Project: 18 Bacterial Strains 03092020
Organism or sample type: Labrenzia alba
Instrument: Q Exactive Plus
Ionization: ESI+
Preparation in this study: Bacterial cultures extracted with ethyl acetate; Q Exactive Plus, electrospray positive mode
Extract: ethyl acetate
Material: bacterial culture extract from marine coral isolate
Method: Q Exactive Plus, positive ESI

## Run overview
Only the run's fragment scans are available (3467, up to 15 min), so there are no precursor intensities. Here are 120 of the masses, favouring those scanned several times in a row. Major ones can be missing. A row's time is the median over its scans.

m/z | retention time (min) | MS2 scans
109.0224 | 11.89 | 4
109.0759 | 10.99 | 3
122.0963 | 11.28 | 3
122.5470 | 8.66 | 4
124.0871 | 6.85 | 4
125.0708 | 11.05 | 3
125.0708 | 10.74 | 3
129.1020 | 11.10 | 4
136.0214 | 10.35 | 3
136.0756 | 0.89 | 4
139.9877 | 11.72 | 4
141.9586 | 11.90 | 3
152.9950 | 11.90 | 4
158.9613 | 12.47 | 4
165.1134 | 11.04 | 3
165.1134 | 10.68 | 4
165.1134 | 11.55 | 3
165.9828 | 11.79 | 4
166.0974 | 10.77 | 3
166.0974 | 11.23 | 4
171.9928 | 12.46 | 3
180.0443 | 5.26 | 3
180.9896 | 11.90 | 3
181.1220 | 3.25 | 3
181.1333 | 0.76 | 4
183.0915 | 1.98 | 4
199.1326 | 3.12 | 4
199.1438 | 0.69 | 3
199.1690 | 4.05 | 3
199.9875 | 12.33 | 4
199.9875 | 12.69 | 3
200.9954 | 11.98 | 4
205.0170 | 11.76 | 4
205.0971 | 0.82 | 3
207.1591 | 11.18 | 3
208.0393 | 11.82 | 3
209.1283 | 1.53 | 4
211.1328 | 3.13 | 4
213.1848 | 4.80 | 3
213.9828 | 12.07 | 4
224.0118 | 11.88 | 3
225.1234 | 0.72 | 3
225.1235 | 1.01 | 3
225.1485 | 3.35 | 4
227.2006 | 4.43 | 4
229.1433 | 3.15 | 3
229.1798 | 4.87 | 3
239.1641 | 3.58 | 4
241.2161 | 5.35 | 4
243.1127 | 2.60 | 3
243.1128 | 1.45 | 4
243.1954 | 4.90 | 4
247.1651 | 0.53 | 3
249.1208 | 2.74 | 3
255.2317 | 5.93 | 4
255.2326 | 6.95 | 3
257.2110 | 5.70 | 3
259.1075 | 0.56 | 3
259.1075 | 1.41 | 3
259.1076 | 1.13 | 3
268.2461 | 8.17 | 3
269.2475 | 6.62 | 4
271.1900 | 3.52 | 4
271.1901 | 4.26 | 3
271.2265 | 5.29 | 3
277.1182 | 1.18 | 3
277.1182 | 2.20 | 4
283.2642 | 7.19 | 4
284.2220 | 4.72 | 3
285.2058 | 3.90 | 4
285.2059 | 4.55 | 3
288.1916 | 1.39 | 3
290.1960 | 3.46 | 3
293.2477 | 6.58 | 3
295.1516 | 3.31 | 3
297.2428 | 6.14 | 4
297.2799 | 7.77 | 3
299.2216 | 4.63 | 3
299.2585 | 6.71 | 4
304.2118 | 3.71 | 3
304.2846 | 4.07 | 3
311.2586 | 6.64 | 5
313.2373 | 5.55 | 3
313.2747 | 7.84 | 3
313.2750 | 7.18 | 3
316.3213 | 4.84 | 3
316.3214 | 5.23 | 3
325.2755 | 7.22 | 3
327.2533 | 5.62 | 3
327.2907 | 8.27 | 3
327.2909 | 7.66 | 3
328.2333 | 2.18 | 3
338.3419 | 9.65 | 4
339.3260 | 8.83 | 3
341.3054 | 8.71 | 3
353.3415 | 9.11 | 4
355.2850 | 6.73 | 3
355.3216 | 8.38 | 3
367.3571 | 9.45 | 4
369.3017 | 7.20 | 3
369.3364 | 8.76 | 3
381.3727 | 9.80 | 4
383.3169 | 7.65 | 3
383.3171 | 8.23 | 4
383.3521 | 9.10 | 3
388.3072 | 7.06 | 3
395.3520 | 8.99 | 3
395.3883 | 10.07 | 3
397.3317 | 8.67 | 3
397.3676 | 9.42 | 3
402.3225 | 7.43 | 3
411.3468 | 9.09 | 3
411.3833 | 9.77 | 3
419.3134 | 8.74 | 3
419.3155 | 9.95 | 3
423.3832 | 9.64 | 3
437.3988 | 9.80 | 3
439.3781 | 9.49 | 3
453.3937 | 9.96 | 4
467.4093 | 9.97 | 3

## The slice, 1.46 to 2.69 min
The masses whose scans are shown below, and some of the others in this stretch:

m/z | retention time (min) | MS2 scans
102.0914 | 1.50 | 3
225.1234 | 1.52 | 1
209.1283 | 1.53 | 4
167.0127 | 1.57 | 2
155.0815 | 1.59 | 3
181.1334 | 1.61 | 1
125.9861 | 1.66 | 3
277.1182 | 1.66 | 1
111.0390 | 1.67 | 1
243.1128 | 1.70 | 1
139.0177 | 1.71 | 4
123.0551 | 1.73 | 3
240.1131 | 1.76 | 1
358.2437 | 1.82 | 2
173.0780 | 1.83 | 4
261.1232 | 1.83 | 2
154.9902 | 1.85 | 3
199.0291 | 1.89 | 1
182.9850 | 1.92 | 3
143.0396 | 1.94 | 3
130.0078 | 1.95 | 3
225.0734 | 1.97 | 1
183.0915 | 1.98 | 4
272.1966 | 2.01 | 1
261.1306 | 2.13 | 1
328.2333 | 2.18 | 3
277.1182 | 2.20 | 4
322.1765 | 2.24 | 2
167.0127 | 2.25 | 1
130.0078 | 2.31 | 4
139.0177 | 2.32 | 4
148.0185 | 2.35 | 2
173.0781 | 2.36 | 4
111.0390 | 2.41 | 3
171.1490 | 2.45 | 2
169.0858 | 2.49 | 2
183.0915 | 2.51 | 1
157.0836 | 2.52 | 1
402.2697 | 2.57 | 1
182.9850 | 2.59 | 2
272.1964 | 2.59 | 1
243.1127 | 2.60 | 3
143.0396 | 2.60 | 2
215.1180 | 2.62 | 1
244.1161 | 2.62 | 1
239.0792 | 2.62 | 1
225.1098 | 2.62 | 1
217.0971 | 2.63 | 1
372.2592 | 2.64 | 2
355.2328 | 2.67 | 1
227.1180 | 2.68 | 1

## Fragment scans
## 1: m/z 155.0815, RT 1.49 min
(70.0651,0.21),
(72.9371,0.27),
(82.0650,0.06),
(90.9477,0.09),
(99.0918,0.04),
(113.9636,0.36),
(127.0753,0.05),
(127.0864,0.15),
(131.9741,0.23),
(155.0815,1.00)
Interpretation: Composition C7H11N2O2+; not identified further. Possibly formed in the source.

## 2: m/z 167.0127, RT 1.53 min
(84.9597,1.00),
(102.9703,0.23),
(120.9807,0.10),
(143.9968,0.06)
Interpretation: Reads as inorganic or metal-containing ion. (p = 0.80)

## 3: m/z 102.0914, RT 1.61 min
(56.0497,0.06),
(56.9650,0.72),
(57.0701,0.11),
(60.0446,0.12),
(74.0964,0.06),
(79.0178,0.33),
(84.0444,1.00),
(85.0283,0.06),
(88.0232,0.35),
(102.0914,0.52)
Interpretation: Composition C5H12NO+; not identified further. Some main peaks are unassigned, so the spectrum may be mixed.

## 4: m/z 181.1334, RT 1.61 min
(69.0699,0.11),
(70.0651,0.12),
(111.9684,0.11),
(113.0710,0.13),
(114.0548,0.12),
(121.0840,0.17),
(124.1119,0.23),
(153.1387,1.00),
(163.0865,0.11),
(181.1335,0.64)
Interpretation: Ion formula probably C10H17N2O+. (p = 0.59).
Peaks: 181.1335 C10H17N2O+ (precursor); 153.1387 C9H17N2+ (loss of CO); 124.1119 C8H14N+ (loss of C2H3NO); 113.0710 C5H9N2O+ (loss of C5H8); 70.0651 C4H8N+; 69.0699 C5H9+

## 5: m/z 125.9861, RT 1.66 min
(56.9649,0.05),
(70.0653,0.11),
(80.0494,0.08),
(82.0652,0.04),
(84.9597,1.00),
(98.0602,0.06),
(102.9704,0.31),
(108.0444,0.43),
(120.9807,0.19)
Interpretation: Likely calcium adduct ion: CaC3H4NO2+. (p = 0.65)

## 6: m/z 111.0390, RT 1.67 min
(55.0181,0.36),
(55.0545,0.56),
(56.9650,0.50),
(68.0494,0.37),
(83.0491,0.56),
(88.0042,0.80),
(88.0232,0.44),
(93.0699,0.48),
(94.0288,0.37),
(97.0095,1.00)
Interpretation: Not annotated.

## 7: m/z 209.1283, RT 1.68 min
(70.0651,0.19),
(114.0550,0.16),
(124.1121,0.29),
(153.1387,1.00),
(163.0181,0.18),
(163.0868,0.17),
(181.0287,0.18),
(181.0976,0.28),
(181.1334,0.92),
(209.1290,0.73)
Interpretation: Composition C11H17N2O2+; not identified further. (p = 0.93).
Peaks: 209.1290 C11H17N2O2+ (precursor); 181.1334 C10H17N2O+ (loss of CO); 181.0976 C9H13N2O2+ (loss of C2H4); 163.0868 C9H11N2O+ (loss of C2H6O); 153.1387 C9H17N2+ (loss of C2O2); 124.1121 C8H14N+ (loss of C3H3NO2); 114.0550 C5H8NO2+ (loss of C6H9N); 70.0651 C4H8N+

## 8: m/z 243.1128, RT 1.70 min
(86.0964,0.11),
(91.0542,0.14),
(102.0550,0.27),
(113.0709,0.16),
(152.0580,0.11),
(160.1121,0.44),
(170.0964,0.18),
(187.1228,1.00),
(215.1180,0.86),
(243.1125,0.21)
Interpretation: Composition C14H15N2O2+; not identified further. (p = 0.99).
Peaks: 243.1125 C14H15N2O2+ (precursor); 215.1180 C13H15N2O+ (loss of CO); 187.1228 C12H15N2+ (loss of C2O2); 170.0964 C12H12N+ (loss of C2H3NO2); 160.1121 C11H14N+ (loss of C3HNO2); 152.0580 C7H8N2O2+•; 113.0709 C5H9N2O+; 102.0550 C4H8NO2+; 91.0542 C7H7+

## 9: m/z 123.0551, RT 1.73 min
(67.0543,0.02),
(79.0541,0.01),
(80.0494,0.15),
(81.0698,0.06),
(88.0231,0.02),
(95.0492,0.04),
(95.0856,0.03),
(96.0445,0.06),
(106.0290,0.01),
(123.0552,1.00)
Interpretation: Likely Nicotinamide, NC(=O)c1cccnc1 (C6H6N2O, [M+H]+). (p = 0.81). Likely class: Pyridines and derivatives.
Ranked candidates for C6H6N2O [M+H]+: Nicotinamide, NC(=O)c1cccnc1 0.81; not listed 0.19
Peaks: 123.0552 C6H7N2O+ (precursor); 106.0290 C6H4NO+ (loss of NH3); 96.0445 C5H6NO+ (loss of HCN); 80.0494 C5H6N+ (loss of HNCO); 67.0543 C5H7+ (loss of CN2O)

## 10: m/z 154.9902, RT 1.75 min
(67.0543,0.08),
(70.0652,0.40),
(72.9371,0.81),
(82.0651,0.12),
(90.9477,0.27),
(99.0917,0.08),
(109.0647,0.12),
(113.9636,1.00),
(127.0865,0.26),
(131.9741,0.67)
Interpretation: Likely iron adduct ion: FeC4H7N2O+. (p = 0.95)

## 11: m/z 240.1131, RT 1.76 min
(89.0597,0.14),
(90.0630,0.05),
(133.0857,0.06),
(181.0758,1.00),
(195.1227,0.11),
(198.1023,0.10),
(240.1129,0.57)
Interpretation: Ion C14H14N3O+, likely [M+H]+ of C14H13N3O; structure open. (p = 0.95).
Ranked candidates for C14H13N3O [M+H]+: CC(=O)NCc1nccc2c1[nH]c1ccccc12 (in silico) 0.10; N-(4-quinoxalin-6-ylbut-3-ynyl)acetamide, CC(=O)NCCC#Cc1ccc2nccnc2c1 0.05; N-(4-quinoxalin-2-ylbut-3-ynyl)acetamide, CC(=O)NCCC#Cc1cnc2ccccc2n1 0.04; not listed 0.81
Peaks: 240.1129 C14H14N3O+ (precursor); 198.1023 C12H12N3+ (loss of C2H2O); 181.0758 C12H9N2+ (loss of C2H5NO)

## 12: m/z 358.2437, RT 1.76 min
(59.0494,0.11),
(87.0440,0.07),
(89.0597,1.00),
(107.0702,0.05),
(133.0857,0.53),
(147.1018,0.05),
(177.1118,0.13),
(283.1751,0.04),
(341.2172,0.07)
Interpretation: Ion C15H36NO8+, likely [M+NH4]+ of C15H32O8; structure open. (p = 1.00). Likely class: Organooxygen compounds.
Peaks: 341.2172 C15H33O8+ (loss of NH3); 283.1751 C12H27O7+ (loss of C3H9NO); 177.1118 C8H17O4+; 147.1018 C7H15O3+; 133.0857 C6H13O3+; 107.0702 C4H11O3+; 89.0597 C4H9O2+; 87.0440 C4H7O2+; 59.0494 C3H7O+

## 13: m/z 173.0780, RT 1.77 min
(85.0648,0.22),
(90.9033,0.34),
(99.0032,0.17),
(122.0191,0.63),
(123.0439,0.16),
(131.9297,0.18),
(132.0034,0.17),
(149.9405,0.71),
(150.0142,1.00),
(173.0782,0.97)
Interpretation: Ion formula probably C6H14NaO4+. This ion alone may not settle the call. Some main peaks are unassigned, so the spectrum may be mixed.

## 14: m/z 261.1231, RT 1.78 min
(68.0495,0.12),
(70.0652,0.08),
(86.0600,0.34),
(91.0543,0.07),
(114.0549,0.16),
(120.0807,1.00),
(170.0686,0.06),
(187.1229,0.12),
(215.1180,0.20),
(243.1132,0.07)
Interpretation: [M+H]+ of C14H16N2O3. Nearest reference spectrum cyclo(-L-Phe-D-6-Hyp), O=C1C(Cc2ccccc2)NC(=O)C2(O)CCCN12; the fit is partial, so an isomer is as likely. Could also be cyclo(Phe-4-Hyp) (O=C1NC(Cc2ccccc2)C(=O)N2CC(O)CC12). Belongs to Organic acids and derivatives / Carboxylic acids and derivatives.
Peaks: 215.1180 C13H15N2O+ (loss of CH2O2); 187.1229 C12H15N2+ (loss of C2H2O3); 120.0807 C8H10N+; 114.0549 C5H8NO2+; 91.0543 C7H7+; 86.0600 C4H8NO+; 70.0652 C4H8N+; 68.0495 C4H6N+

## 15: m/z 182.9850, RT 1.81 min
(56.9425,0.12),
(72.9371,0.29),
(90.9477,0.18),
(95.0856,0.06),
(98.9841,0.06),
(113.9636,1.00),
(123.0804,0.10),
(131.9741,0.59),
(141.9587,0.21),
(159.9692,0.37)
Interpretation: Reads as inorganic or metal-containing ion. A better scan would help confirm this. (p = 0.78)

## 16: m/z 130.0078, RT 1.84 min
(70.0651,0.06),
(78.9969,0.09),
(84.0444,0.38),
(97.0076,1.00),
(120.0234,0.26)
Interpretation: Likely aluminium adduct ion: AlC3H5NO3+. (p = 0.52)

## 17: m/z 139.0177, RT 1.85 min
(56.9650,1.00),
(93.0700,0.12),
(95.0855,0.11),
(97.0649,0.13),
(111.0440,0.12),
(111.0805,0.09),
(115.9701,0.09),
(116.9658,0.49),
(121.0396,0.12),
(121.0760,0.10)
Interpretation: Unknown.

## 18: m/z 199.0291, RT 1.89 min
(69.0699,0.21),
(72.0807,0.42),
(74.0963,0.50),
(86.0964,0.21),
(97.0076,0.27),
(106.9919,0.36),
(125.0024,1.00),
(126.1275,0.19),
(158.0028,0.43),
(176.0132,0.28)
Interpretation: Not annotated.

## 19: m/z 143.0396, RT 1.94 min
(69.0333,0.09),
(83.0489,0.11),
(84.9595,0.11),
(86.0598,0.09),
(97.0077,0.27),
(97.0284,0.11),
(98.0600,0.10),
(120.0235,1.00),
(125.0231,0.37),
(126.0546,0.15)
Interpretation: Not annotated.

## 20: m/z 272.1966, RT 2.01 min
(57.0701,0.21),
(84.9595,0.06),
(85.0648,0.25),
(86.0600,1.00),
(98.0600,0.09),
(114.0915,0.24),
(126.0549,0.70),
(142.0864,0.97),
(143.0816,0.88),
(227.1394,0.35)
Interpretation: Ranked ion formulas (unconfirmed): C13H26N3O3+ 0.36. Neutral losses: C2H7N to 227.1394. By mass alone: 143.0816 C6H11N2O2+, 142.0864 C7H12NO2+, 114.0915 C6H12NO+, 86.0600 C4H8NO+, 85.0648 C5H9O+, 57.0701 C4H9+.

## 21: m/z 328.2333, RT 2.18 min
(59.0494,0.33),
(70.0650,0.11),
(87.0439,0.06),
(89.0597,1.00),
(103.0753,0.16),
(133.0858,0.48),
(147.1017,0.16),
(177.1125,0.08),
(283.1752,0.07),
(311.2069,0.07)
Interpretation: Ion C14H34NO7+, likely [M+NH4]+ of C14H30O7; structure open. (p = 0.96). Likely class: Organooxygen compounds.
Ranked candidates for C14H30O7 [M+NH4]+: OCCCOCCOCCOCCOCCOCCCO 0.10; OCCCOCCCOCCOCCOCCOCCO (in silico) 0.05; CC(O)COC(C)COCCOCCOCCOCCO (in silico) 0.04; not listed 0.81
Peaks: 311.2069 C14H31O7+ (loss of NH3); 283.1752 C12H27O7+ (loss of C2H7N); 177.1125 C8H17O4+; 147.1017 C7H15O3+; 133.0858 C6H13O3+; 103.0753 C5H11O2+; 89.0597 C4H9O2+; 87.0439 C4H7O2+; 59.0494 C3H7O+

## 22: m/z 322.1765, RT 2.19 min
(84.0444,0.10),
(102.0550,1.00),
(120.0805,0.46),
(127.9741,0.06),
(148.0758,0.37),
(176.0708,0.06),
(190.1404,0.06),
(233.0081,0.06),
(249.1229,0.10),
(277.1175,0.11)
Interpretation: Ion C16H24N3O4+, likely [M+H]+ of C16H23N3O4; structure open. (p = 0.92). Likely class: Carboxylic acids and derivatives.
Ranked candidates for C16H23N3O4 [M+H]+: CN(C)C(=O)C(Cc1ccccc1)NC(=O)C1NCC(O)C1O (in silico) 0.15; CCNC(=O)C(Cc1ccccc1)NC(=O)C(N)CCC(=O)O (in silico) 0.03; not listed 0.82
Peaks: 277.1175 C14H17N2O4+ (loss of C2H7N); 249.1229 C13H17N2O3+ (loss of C3H7NO); 176.0708 C10H10NO2+; 148.0758 C9H10NO+; 120.0805 C8H10N+; 102.0550 C4H8NO2+; 84.0444 C4H6NO+

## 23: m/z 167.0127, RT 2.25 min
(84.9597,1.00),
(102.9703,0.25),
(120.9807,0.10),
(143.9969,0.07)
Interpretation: Likely calcium adduct ion: CaC5H7N2O2+. (p = 0.89)

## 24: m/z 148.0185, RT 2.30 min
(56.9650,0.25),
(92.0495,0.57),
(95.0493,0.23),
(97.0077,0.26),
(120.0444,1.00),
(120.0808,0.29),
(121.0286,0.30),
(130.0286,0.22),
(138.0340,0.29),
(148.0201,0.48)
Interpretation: No confident match or formula.

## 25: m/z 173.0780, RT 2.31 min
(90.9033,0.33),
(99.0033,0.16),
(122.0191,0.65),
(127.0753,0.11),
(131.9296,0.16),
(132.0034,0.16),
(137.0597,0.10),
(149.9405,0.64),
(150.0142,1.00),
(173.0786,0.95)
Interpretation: Ion formula probably C6H14NaO4+. This ion alone may not settle the call. Some main peaks are unassigned, so the spectrum may be mixed.

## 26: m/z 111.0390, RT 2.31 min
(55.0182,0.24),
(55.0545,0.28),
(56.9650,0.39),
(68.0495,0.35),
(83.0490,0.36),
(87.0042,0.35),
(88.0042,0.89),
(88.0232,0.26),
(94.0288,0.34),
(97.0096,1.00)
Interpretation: No confident match or formula.

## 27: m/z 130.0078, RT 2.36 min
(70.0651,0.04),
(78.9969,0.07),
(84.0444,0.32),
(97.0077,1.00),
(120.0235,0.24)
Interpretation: Likely aluminium adduct ion: AlC3H5NO3+. (p = 0.52)

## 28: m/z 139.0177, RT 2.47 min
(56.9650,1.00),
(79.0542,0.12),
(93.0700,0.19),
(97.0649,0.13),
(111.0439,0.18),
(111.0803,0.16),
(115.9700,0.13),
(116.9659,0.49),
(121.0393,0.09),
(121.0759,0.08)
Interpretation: No confident match or formula.

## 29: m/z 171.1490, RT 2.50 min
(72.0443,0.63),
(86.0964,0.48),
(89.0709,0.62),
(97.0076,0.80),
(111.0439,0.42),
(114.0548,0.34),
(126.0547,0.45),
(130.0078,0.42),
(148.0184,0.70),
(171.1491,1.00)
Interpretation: Ion C9H19N2O+, likely [M+H]+ of C9H18N2O; structure open. A better scan would help confirm this. (p = 0.73).
Ranked candidates for C9H18N2O [M+H]+: 3-Cyclohexyl-1,1-dimethylurea, CN(C)C(=O)NC1CCCCC1 0.35; not listed 0.65
Peaks: 171.1491 C9H19N2O+ (precursor); 89.0709 C3H9N2O+ (loss of C6H10); 86.0964 C5H12N+ (loss of C4H7NO); 72.0443 C3H6NO+ (loss of C6H13N)

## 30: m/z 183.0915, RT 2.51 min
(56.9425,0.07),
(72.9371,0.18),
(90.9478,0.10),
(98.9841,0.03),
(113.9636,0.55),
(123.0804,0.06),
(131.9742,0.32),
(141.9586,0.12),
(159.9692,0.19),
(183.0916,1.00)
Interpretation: Reads as inorganic or metal-containing ion. A better scan would help confirm this. (p = 0.76)

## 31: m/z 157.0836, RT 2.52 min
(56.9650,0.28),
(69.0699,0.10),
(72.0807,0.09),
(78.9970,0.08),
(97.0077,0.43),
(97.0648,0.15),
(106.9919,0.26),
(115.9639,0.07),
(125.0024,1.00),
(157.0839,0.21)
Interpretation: Ion formula probably C6H14NaO3+. Some main peaks are unassigned, so the spectrum may be mixed.

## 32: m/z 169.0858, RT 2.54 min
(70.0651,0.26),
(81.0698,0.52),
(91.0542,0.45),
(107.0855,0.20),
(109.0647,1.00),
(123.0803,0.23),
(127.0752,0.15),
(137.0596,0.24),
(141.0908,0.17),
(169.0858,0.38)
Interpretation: C9H13O3+ fits the precursor's mass; [M+H]+ of C9H12O3. Structure not assigned.
Peaks: 169.0858 C9H13O3+ (precursor); 141.0908 C8H13O2+ (loss of CO); 137.0596 C8H9O2+ (loss of CH4O); 127.0752 C7H11O2+ (loss of C2H2O); 123.0803 C8H11O+ (loss of CH2O2); 109.0647 C7H9O+ (loss of C2H4O2); 107.0855 C8H11+ (loss of CH2O3); 91.0542 C7H7+ (loss of C2H6O3); 81.0698 C6H9+ (loss of C3H4O3)

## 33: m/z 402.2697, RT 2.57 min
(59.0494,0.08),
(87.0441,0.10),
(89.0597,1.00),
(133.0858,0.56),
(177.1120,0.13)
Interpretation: Ion C17H40NO9+, likely [M+NH4]+ of C17H36O9; structure open. (p = 0.98). Likely class: Organooxygen compounds.
Ranked candidates for C17H36O9 [M+NH4]+: COCCOCCOCCOCCOCCOCCOCCOCCO 0.23; OCCOCCOCCOCCCOCCOCCOCCOCCO (in silico) 0.06; OCCOCCOCCCOCCOCCOCCOCCOCCO (in silico) 0.03; not listed 0.68
Peaks: 177.1120 C8H17O4+; 133.0858 C6H13O3+; 89.0597 C4H9O2+; 87.0441 C4H7O2+; 59.0494 C3H7O+

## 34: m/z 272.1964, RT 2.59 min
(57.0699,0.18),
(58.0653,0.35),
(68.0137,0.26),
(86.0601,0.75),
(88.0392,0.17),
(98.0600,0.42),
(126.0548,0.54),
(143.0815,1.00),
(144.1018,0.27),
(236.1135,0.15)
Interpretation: Ranked ion formulas (unconfirmed): C13H26N3O3+ 0.46. By mass alone: 143.0815 C6H11N2O2+, 98.0600 C5H8NO+, 88.0392 C3H6NO2+, 86.0601 C4H8NO+, 68.0137 C3H2NO+, 58.0653 C3H8N+, 57.0699 C4H9+.

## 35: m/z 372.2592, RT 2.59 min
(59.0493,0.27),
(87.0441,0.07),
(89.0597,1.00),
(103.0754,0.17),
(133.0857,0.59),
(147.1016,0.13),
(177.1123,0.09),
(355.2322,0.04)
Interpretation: Ion C16H38NO8+, likely [M+NH4]+ of C16H34O8; structure open. (p = 0.99). Likely class: Organooxygen compounds.
Ranked candidates for C16H34O8 [M+NH4]+: COCCOCCOCCOCCOCCOCCOCCOC 0.08; CC(O)COC(C)COCCOCCOCCOCCOCCO (in silico) 0.06; OCCCOCCOCCOCCOCCOCCOCCCO 0.04; not listed 0.82
Peaks: 355.2322 C16H35O8+ (loss of NH3); 177.1123 C8H17O4+; 147.1016 C7H15O3+; 133.0857 C6H13O3+; 103.0754 C5H11O2+; 89.0597 C4H9O2+; 87.0441 C4H7O2+; 59.0493 C3H7O+

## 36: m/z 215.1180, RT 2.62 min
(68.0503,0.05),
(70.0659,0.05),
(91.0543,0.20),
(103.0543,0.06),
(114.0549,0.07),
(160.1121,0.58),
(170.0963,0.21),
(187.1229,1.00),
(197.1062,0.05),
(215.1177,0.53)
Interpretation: Composition C13H15N2O+; not identified further. (p = 0.99).
Peaks: 215.1177 C13H15N2O+ (precursor); 187.1229 C12H15N2+ (loss of CO); 170.0963 C12H12N+ (loss of CH3NO); 160.1121 C11H14N+ (loss of C2HNO); 103.0543 C8H7+; 91.0543 C7H7+; 70.0659 C4H8N+; 68.0503 C4H6N+

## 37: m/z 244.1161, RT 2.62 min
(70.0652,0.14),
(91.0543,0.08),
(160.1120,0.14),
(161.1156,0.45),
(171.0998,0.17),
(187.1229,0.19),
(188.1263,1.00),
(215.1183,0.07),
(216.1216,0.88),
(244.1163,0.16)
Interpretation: Composition C14H15N2O2+; not identified further. The selected precursor is its M+1 isotope peak.

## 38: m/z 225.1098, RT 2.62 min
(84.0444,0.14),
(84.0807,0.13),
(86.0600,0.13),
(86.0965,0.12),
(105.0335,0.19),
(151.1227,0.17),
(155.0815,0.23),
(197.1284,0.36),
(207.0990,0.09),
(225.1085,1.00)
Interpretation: Neutral losses: H2O to 207.0990. By mass alone: 155.0815 C7H11N2O2+, 151.1227 C9H15N2+, 86.0965 C5H12N+, 86.0600 C4H8NO+, 84.0807 C5H10N+. Often a marker: 86.0965 (leucine or isoleucine immonium), 84.0807 (lysine or pipecolate immonium); isomers are possible.

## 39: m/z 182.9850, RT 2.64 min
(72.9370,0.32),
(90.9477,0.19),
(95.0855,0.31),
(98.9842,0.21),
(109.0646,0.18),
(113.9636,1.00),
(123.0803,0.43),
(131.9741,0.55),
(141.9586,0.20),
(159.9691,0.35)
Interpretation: Reads as inorganic or metal-containing ion. A better scan would help confirm this. (p = 0.78)

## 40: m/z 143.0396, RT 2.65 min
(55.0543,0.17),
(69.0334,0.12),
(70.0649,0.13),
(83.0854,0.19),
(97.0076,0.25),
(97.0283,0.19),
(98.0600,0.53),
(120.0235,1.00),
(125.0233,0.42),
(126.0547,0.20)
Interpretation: By mass alone: 70.0649 C4H8N+.

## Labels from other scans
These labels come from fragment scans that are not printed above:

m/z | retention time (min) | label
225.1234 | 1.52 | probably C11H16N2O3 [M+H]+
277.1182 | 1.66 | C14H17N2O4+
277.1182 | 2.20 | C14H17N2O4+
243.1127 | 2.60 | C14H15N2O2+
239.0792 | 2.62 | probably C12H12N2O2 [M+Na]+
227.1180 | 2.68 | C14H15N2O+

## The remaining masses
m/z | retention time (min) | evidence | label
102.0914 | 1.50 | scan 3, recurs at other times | probably C5H12NO+ (the spectrum may be mixed) (perhaps background, or a peak's tail)
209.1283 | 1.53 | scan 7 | C11H17N2O2+
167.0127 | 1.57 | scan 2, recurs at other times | probably an inorganic or metal-containing ion (perhaps background, or a peak's tail)
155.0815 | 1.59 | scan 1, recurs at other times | probably C7H11N2O2+ (perhaps background, or a peak's tail)
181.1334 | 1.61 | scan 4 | tentatively C10H17N2O+
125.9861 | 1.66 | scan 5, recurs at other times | probably a calcium adduct ion (perhaps background, or a peak's tail)
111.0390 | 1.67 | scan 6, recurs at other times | not assigned (perhaps background, or a peak's tail)
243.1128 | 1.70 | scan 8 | C14H15N2O2+
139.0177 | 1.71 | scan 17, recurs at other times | not assigned (perhaps background, or a peak's tail)
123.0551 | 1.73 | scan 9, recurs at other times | likely Nicotinamide, C6H6N2O [M+H]+ (perhaps background, or a peak's tail)
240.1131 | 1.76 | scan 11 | probably C14H13N3O [M+H]+
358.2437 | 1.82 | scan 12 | probably C15H32O8 [M+NH4]+
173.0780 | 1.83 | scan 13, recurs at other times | tentatively C6H14NaO4+ (the spectrum may be mixed) (perhaps background, or a peak's tail)
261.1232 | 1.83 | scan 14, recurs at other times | tentatively cyclo(-L-Phe-D-6-Hyp) or an isomer, C14H16N2O3 [M+H]+ (perhaps background, or a peak's tail)
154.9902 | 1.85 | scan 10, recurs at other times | probably an iron adduct ion (perhaps background, or a peak's tail)
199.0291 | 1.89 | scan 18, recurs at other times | not assigned (perhaps background, or a peak's tail)
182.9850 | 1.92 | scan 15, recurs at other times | probably an inorganic or metal-containing ion (perhaps background, or a peak's tail)
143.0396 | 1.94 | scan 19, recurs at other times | not assigned (perhaps background, or a peak's tail)
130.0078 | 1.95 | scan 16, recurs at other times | probably an aluminium adduct ion (perhaps background, or a peak's tail)
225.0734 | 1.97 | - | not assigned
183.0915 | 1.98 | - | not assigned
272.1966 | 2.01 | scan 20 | not assigned
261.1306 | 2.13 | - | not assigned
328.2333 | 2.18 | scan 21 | probably C14H30O7 [M+NH4]+, in a PEG-type series, so probably a contaminant
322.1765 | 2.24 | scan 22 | probably C16H23N3O4 [M+H]+
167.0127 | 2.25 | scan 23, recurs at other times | probably a calcium adduct ion (perhaps background, or a peak's tail)
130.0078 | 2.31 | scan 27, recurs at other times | probably an aluminium adduct ion (perhaps background, or a peak's tail)
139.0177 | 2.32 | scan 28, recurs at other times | not assigned (perhaps background, or a peak's tail)
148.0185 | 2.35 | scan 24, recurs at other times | not assigned (perhaps background, or a peak's tail)
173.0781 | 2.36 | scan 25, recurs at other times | tentatively C6H14NaO4+ (the spectrum may be mixed) (perhaps background, or a peak's tail)
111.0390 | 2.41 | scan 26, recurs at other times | not assigned (perhaps background, or a peak's tail)
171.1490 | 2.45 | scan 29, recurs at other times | probably C9H18N2O [M+H]+ (perhaps background, or a peak's tail)
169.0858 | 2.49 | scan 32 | probably C9H12O3 [M+H]+
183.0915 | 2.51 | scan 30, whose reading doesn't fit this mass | not assigned
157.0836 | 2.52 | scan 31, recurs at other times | tentatively C6H14NaO3+ (the spectrum may be mixed) (perhaps background, or a peak's tail)
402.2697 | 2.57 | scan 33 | probably C17H36O9 [M+NH4]+
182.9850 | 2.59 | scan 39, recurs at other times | probably an inorganic or metal-containing ion (perhaps background, or a peak's tail)
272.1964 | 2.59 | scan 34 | not assigned
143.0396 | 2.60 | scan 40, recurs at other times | not assigned (perhaps background, or a peak's tail)
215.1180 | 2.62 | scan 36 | C13H15N2O+
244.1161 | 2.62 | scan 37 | perhaps an isotope peak of C14H15N2O2+
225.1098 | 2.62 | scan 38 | not assigned
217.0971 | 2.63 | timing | probably [M+H]+ of the molecule that gives 239.0792 (C12H12N2O2)
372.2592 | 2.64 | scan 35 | probably C16H34O8 [M+NH4]+, in a PEG-type series, so probably a contaminant
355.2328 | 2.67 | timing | probably [M+H]+ of the molecule that gives 372.2592 (C16H34O8), in a PEG-type series, so probably a contaminant

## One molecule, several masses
- At 2.62 min, 2 masses probably come from one molecule, C12H12N2O2: 239.0792 [M+Na]+ and 217.0971 [M+H]+.
- At 2.64 min, 2 masses probably come from one molecule, C16H34O8, in a PEG-type series, so probably a contaminant: 372.2592 [M+NH4]+ and 355.2328 [M+H]+.